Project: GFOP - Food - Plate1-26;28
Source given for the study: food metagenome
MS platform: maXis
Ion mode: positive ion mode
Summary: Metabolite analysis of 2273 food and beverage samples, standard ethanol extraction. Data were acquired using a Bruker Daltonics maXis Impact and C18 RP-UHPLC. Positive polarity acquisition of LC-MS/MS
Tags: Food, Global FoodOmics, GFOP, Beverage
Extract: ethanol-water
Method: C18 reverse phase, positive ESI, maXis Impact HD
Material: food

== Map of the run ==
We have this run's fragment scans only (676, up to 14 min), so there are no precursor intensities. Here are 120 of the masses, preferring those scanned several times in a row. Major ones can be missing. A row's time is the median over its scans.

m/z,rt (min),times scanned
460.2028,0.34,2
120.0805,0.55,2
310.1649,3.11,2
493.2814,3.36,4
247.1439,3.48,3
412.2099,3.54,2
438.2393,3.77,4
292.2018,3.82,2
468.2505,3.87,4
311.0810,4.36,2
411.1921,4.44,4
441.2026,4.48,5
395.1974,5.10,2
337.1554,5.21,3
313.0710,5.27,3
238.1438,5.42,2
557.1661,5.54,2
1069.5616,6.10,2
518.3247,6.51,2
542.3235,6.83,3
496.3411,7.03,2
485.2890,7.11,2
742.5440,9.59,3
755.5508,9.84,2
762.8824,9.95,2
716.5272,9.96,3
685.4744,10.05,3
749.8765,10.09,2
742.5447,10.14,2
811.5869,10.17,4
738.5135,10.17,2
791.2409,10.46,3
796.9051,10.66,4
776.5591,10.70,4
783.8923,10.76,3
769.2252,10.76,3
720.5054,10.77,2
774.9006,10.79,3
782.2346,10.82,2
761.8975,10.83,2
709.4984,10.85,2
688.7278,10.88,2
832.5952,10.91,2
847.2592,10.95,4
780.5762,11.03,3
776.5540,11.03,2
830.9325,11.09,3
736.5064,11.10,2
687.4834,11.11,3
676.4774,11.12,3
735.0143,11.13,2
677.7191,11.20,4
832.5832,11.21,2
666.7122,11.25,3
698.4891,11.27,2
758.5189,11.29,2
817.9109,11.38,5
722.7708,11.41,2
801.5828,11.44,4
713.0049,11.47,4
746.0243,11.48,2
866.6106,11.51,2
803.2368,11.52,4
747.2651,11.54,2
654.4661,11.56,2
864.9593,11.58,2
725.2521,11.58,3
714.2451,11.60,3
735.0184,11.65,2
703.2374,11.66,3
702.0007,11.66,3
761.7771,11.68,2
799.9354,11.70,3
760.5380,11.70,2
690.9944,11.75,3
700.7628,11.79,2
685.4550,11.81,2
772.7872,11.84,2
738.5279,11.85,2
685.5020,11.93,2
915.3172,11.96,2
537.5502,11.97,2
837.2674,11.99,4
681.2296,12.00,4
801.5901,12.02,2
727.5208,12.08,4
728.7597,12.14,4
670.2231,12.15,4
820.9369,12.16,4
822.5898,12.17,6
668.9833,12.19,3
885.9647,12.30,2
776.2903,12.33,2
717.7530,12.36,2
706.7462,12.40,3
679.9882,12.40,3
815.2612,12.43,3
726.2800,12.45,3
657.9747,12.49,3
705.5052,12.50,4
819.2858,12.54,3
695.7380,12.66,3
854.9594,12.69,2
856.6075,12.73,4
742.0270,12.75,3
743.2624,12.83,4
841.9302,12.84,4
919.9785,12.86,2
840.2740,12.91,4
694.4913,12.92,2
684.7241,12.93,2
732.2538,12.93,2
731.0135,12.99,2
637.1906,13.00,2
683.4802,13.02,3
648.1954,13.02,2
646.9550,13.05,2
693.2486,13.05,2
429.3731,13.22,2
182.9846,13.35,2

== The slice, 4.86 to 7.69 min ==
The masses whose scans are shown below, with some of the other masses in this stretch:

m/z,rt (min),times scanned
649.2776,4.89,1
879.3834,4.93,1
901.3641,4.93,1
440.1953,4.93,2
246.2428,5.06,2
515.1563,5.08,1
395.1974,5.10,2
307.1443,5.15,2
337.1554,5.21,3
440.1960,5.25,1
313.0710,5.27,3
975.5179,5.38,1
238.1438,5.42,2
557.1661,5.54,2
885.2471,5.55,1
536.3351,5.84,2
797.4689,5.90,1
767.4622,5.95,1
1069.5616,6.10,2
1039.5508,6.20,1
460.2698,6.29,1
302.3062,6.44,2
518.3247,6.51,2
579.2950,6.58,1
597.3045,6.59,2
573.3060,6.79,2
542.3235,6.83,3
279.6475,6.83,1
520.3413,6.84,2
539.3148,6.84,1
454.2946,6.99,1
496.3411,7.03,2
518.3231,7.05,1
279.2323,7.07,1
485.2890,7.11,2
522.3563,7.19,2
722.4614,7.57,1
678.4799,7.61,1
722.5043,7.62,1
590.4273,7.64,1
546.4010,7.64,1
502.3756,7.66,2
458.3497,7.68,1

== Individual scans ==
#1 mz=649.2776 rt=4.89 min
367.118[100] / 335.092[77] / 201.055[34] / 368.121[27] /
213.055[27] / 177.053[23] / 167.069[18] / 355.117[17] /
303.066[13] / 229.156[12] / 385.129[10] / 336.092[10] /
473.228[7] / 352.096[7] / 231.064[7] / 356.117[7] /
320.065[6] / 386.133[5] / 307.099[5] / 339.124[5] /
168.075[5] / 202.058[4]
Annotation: C35H41N2O10+; most likely C35H40N2O10 as [M+H]+. No structure assigned.
Chance of each structure for C35H40N2O10 [M+H]+:
COc1cc(C=CC(=O)NCCCCNC(=O)C=Cc2cc(OC)c3c(c2)C(CO)C(c2cc(OC)c(O)c(OC)c2)O3)ccc1O (in silico), p=0.10
none of these, p=0.90
Peak formulas, by exact mass:
m/z 167.069 C9H11O3+
m/z 201.055 C12H9O3+
m/z 213.055 C13H9O3+
m/z 231.064 C13H11O4+
m/z 303.066 C19H11O4+
m/z 335.092 C20H15O5+
m/z 336.092 C12H18NO10+
m/z 339.124 C20H19O5+
m/z 352.096 C23H14NO3+
m/z 355.117 C20H19O6+
m/z 367.118 C21H19O6+
m/z 385.129 C21H21O7+

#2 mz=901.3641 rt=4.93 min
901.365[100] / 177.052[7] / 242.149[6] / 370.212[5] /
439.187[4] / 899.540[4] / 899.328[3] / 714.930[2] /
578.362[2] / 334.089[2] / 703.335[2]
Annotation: Best ion formula, uncertain: C48H54N4NaO12+. Another ion of the same compound would help confirm this.
Peak formulas, by exact mass:
m/z 177.052 C8H10NaO3+
m/z 901.365 C48H54N4NaO12+ (precursor)

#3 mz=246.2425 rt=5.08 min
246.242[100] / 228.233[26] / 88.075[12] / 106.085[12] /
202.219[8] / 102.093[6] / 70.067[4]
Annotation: Ion formula C14H32NO2+; adduct and structure open.
Peak formulas, by exact mass:
m/z 228.233 C14H30NO+ (H2O lost)
m/z 246.242 C14H32NO2+ (precursor)

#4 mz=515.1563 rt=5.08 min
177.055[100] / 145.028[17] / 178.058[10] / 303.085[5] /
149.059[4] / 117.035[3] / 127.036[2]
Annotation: C26H27O11+; most likely C26H26O11 as [M+H]+. No structure assigned. Likely class: Cinnamic acids and derivatives.
Chance of each structure for C26H28O12 [M+H-H2O]+:
COc1cc(C=CC(=O)OC2C(O)C(O)C(O)C(OC(=O)C=Cc3ccc(O)c(OC)c3)C2O)ccc1O, p=0.09
COc1cc(C=CC(=O)OC2C(O)C(O)C(OC(=O)C=Cc3ccc(O)c(OC)c3)C(O)C2O)ccc1O, p=0.06
none of these, p=0.85
Peak formulas, by exact mass:
m/z 145.028 C9H5O2+
m/z 177.055 C10H9O3+
m/z 303.085 C16H15O6+

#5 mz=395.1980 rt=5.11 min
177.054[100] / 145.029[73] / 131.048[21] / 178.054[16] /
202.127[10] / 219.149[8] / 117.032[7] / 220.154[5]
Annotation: Level 3: related to the [M+H]+ ion of Diferuloyl putrescine, COc1cc(C=CC(=O)NCCCCNC(=O)C=Cc2ccc(O)c(OC)c2)ccc1O, with -CH2O2 (-46.0055 Da). 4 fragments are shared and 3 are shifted. Likely C23H26N2O4, observed as [M+H]+. The formula is firmer than the structure.
Peak formulas, by exact mass:
m/z 131.048 C9H7O+
m/z 145.029 C9H5O2+
m/z 177.054 C10H9O3+
m/z 219.149 C13H19N2O+

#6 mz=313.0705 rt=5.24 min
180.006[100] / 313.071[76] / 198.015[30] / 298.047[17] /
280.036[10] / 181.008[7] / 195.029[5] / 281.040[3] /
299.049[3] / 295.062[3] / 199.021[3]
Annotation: C17H13O6+; most likely C17H12O6 as [M+H]+. No structure assigned.
Chance of each structure for C17H12O6 [M+H]+:
Betavulgarin, COc1c2c(cc3occ(-c4ccccc4O)c(=O)c13)OCO2, p=0.49
none of these, p=0.51
Peak formulas, by exact mass:
m/z 195.029 C9H7O5+
m/z 198.015 C8H6O6+•
m/z 298.047 C16H10O6+•
m/z 313.071 C17H13O6+ (precursor)

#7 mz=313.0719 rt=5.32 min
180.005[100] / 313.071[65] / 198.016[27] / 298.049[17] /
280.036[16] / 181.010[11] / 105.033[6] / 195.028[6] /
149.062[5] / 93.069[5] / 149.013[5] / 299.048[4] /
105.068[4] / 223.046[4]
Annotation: C17H13O6+; most likely C17H12O6 as [M+H]+. No structure assigned.
Chance of each structure for C17H12O6 [M+H]+:
Betavulgarin, COc1c2c(cc3occ(-c4ccccc4O)c(=O)c13)OCO2, p=0.49
none of these, p=0.51
Peak formulas, by exact mass:
m/z 105.033 C7H5O+
m/z 195.028 C9H7O5+
m/z 198.016 C8H6O6+•
m/z 298.049 C16H10O6+•
m/z 313.071 C17H13O6+ (precursor)

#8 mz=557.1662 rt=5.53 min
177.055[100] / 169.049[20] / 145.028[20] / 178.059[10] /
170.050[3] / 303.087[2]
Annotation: Ion formula C28H29O12+; adduct and structure open. Likely class: Cinnamic acids and derivatives.
Peak formulas, by exact mass:
m/z 145.028 C9H5O2+
m/z 169.049 C8H9O4+
m/z 177.055 C10H9O3+

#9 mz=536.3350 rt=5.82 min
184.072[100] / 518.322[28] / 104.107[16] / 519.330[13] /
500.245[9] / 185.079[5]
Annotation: Tentatively the lipid LPC 18:2;O (C26H50NO8P, [M+H]+).
Peak formulas, by exact mass:
m/z 104.107 C5H14NO+
m/z 184.072 C5H15NO4P+
m/z 518.322 C26H49NO7P+ (H2O lost)

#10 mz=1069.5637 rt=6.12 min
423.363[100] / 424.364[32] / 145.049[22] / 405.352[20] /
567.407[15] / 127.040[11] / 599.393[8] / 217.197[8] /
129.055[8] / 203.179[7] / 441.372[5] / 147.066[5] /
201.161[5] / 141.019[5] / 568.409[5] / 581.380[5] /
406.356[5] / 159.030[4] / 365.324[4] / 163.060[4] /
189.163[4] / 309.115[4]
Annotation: [M+H]+ of C54H84O21; probably Soyasaponin bg, CC1=C(O)C(=O)CC(OC2CC(C)(C)CC3C4=CCC5C6(C)CCC(OC7OC(C(=O)O)C(O)C(O)C7OC7OC(CO)C(O)C(O)C7OC7OC(C)C(O)C(O)C7O)C(C)(CO)C6CCC5(C)C4(C)CCC23C)O1 or a near isomer.
Peak formulas, by exact mass:
m/z 129.055 C6H9O3+
m/z 141.019 C6H5O4+
m/z 145.049 C6H9O4+
m/z 147.066 C6H11O4+
m/z 203.179 C15H23+
m/z 405.352 C30H45+
m/z 423.363 C30H47O+
m/z 441.372 C30H49O2+
m/z 599.393 C36H55O7+

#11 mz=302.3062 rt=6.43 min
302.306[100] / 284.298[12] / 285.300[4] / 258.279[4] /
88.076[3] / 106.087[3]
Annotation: Ion formula C18H40NO2+; adduct and structure open.

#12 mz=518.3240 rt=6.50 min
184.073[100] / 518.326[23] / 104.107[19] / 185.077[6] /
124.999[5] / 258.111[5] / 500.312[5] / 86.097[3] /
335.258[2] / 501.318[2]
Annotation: LPC 18:3, C26H48NO7P, [M+H]+; lysophosphatidylcholine by its class-specific fragments.
Peak formulas, by exact mass:
m/z 104.107 C5H14NO+
m/z 124.999 C2H6O4P+
m/z 184.073 C5H15NO4P+
m/z 500.312 C26H47NO6P+ (H2O lost)
m/z 518.326 C26H49NO7P+ (precursor)

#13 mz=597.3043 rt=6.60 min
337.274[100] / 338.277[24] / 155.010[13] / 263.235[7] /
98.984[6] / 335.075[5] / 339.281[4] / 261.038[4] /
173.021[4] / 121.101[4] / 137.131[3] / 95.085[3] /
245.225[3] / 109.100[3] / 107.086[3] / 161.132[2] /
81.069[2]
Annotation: Tentatively the lipid LPI 18:2 (C27H49O12P, [M+H]+).
Peak formulas, by exact mass:
m/z 98.984 H4O4P+
m/z 155.010 C3H8O5P+
m/z 173.021 C3H10O6P+
m/z 263.235 C18H31O+
m/z 335.075 C9H20O11P+
m/z 337.274 C21H37O3+

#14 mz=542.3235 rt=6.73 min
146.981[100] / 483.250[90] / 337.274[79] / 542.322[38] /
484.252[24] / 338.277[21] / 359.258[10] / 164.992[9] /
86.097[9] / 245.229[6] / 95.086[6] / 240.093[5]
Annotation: C26H50NNaO7P+; most likely C26H50NO7P as [M+Na]+. No structure assigned. Likely class: Glycerophospholipids.
Peak formulas, by exact mass:
m/z 86.097 C5H12N+
m/z 95.086 C7H11+
m/z 146.981 C2H5NaO4P+
m/z 164.992 C2H7NaO5P+
m/z 337.274 C21H37O3+
m/z 359.258 C23H35O3+
m/z 483.250 C23H41NaO7P+ (C3H9N lost)
m/z 542.322 C26H50NNaO7P+ (precursor)

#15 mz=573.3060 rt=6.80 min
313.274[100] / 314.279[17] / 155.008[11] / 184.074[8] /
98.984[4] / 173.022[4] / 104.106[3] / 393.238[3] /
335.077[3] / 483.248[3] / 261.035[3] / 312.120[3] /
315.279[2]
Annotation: Likely the lipid LPI 16:0 (C25H49O12P, [M+H]+).
Peak formulas, by exact mass:
m/z 98.984 H4O4P+
m/z 313.274 C19H37O3+

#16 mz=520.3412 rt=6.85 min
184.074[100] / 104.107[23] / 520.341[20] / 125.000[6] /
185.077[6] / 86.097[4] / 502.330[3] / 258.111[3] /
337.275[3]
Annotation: Comes out with scan 14, and together they fit one molecule, C26H50NO7P, as [M+Na]+ there and [M+H]+ here. [M+H]+ of LPC 18:2, C26H50NO7P (rule-based lipid annotation). Double-bond position and branching are not determined.
Peak formulas, by exact mass:
m/z 86.097 C5H12N+
m/z 104.107 C5H14NO+
m/z 125.000 C2H6O4P+
m/z 184.074 C5H15NO4P+
m/z 520.341 C26H51NO7P+ (precursor)

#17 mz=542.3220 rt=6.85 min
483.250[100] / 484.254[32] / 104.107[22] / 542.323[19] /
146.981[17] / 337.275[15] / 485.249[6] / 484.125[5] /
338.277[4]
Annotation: Elutes with scan 16, and the two masses fit one molecule, C26H50NO7P, as [M+H]+ there and [M+Na]+ here. So this ion is probably C26H50NNaO7P+.
Peak formulas, by exact mass:
m/z 104.107 C5H14NO+
m/z 146.981 C2H5NaO4P+
m/z 483.250 C23H41NaO7P+ (C3H9N lost)
m/z 542.323 C26H50NNaO7P+ (precursor)

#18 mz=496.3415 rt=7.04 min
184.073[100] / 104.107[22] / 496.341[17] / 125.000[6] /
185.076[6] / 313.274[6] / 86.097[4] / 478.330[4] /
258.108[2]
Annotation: lysophosphatidylcholine; LPC 16:0; C24H50NO7P; [M+H]+.
Peak formulas, by exact mass:
m/z 86.097 C5H12N+
m/z 104.107 C5H14NO+
m/z 125.000 C2H6O4P+
m/z 184.073 C5H15NO4P+
m/z 313.274 C19H37O3+
m/z 478.330 C24H49NO6P+ (H2O lost)
m/z 496.341 C24H51NO7P+ (precursor)

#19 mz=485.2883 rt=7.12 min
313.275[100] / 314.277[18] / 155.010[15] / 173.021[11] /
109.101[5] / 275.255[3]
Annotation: C22H45O9P, seen as [M+H]+: LPG 16:0. Class: lysophosphatidylglycerol.
Peak formulas, by exact mass:
m/z 109.101 C8H13+
m/z 155.010 C3H8O5P+
m/z 173.021 C3H10O6P+
m/z 313.275 C19H37O3+

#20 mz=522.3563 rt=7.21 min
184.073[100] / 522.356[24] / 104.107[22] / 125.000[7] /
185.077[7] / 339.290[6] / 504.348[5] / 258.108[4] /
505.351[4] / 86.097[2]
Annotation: [M+H]+ of LPC 18:1, C26H52NO7P (rule-based lipid annotation).
Peak formulas, by exact mass:
m/z 104.107 C5H14NO+
m/z 125.000 C2H6O4P+
m/z 184.073 C5H15NO4P+
m/z 339.290 C21H39O3+
m/z 504.348 C26H51NO6P+ (H2O lost)
m/z 522.356 C26H53NO7P+ (precursor)

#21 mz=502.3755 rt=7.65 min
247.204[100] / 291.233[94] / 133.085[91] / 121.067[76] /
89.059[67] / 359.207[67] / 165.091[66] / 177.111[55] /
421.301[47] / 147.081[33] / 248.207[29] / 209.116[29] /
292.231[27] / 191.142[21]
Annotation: Ion formula C27H52NO7+; adduct and structure open.
Peak formulas, by exact mass:
m/z 147.081 C10H11O+
m/z 165.091 C10H13O2+
m/z 191.142 C13H19O+
m/z 209.116 C12H17O3+
m/z 247.204 C17H27O+
m/z 359.207 C18H31O7+

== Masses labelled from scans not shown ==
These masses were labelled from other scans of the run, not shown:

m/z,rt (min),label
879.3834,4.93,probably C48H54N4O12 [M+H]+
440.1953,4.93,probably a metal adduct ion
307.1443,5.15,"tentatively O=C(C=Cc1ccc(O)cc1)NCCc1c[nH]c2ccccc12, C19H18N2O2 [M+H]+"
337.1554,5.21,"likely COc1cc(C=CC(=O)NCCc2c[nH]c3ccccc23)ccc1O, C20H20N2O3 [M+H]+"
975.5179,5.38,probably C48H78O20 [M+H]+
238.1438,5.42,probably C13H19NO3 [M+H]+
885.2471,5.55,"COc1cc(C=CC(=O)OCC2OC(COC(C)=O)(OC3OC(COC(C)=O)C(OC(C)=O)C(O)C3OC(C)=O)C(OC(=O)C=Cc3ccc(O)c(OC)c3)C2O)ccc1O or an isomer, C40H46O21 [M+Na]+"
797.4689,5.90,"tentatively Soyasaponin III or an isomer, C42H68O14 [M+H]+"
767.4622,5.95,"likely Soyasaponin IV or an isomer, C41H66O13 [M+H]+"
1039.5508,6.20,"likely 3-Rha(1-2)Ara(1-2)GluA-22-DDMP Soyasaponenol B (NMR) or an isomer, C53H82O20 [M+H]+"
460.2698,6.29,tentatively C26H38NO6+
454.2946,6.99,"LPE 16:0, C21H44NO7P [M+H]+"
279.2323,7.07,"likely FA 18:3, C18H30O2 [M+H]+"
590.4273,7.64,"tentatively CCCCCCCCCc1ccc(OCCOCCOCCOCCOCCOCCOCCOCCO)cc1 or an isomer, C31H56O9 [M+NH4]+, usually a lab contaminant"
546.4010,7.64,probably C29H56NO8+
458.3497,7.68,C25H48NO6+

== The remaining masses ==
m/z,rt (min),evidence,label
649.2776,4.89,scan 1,probably C35H40N2O10 [M+H]+
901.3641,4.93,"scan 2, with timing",probably [M+Na]+ of the molecule that gives 879.3834 (C48H54N4O12)
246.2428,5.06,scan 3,C14H32NO2+
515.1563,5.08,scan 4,probably C26H26O11 [M+H]+
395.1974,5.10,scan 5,probably C23H26N2O4 [M+H]+
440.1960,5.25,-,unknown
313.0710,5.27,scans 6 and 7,probably C17H12O6 [M+H]+
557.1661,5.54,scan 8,C28H29O12+
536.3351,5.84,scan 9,"tentatively LPC 18:2;O, C26H50NO8P [M+H]+"
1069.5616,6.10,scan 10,"likely Soyasaponin bg or an isomer, C54H84O21 [M+H]+"
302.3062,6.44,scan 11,probably C18H40NO2+
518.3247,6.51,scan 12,"LPC 18:3, C26H48NO7P [M+H]+"
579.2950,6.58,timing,probably [M+H-H2O]+ of the molecule that gives 597.3045 (tentatively LPI 18:2)
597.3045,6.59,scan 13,"tentatively LPI 18:2, C27H49O12P [M+H]+"
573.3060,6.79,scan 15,"likely LPI 16:0, C25H49O12P [M+H]+"
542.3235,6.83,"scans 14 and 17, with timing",probably [M+Na]+ of the molecule that gives 520.3413 (LPC 18:2)
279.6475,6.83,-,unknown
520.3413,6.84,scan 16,"LPC 18:2, C26H50NO7P [M+H]+"
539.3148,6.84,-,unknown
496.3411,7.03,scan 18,"LPC 16:0, C24H50NO7P [M+H]+"
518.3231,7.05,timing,probably [M+Na]+ of the molecule that gives 496.3411 (LPC 16:0)
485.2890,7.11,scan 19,"putatively LPG 16:0, C22H45O9P [M+H]+"
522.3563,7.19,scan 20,"LPC 18:1, C26H52NO7P [M+H]+"
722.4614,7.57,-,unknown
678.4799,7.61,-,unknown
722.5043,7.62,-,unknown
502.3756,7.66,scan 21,C27H52NO7+

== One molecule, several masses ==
- At 4.93 min, 2 masses probably come from one molecule, C48H54N4O12: 879.3834 [M+H]+ and 901.3641 [M+Na]+.
- At 6.59 min, 2 masses probably come from one molecule, tentatively LPI 18:2 (C27H49O12P): 597.3045 [M+H]+ and 579.2950 [M+H-H2O]+.
- At 6.84 min, 2 masses probably come from one molecule, LPC 18:2 (C26H50NO7P): 520.3413 [M+H]+ and 542.3235 [M+Na]+.
- At 7.03 min, 2 masses probably come from one molecule, LPC 16:0 (C24H50NO7P): 496.3411 [M+H]+ and 518.3231 [M+Na]+.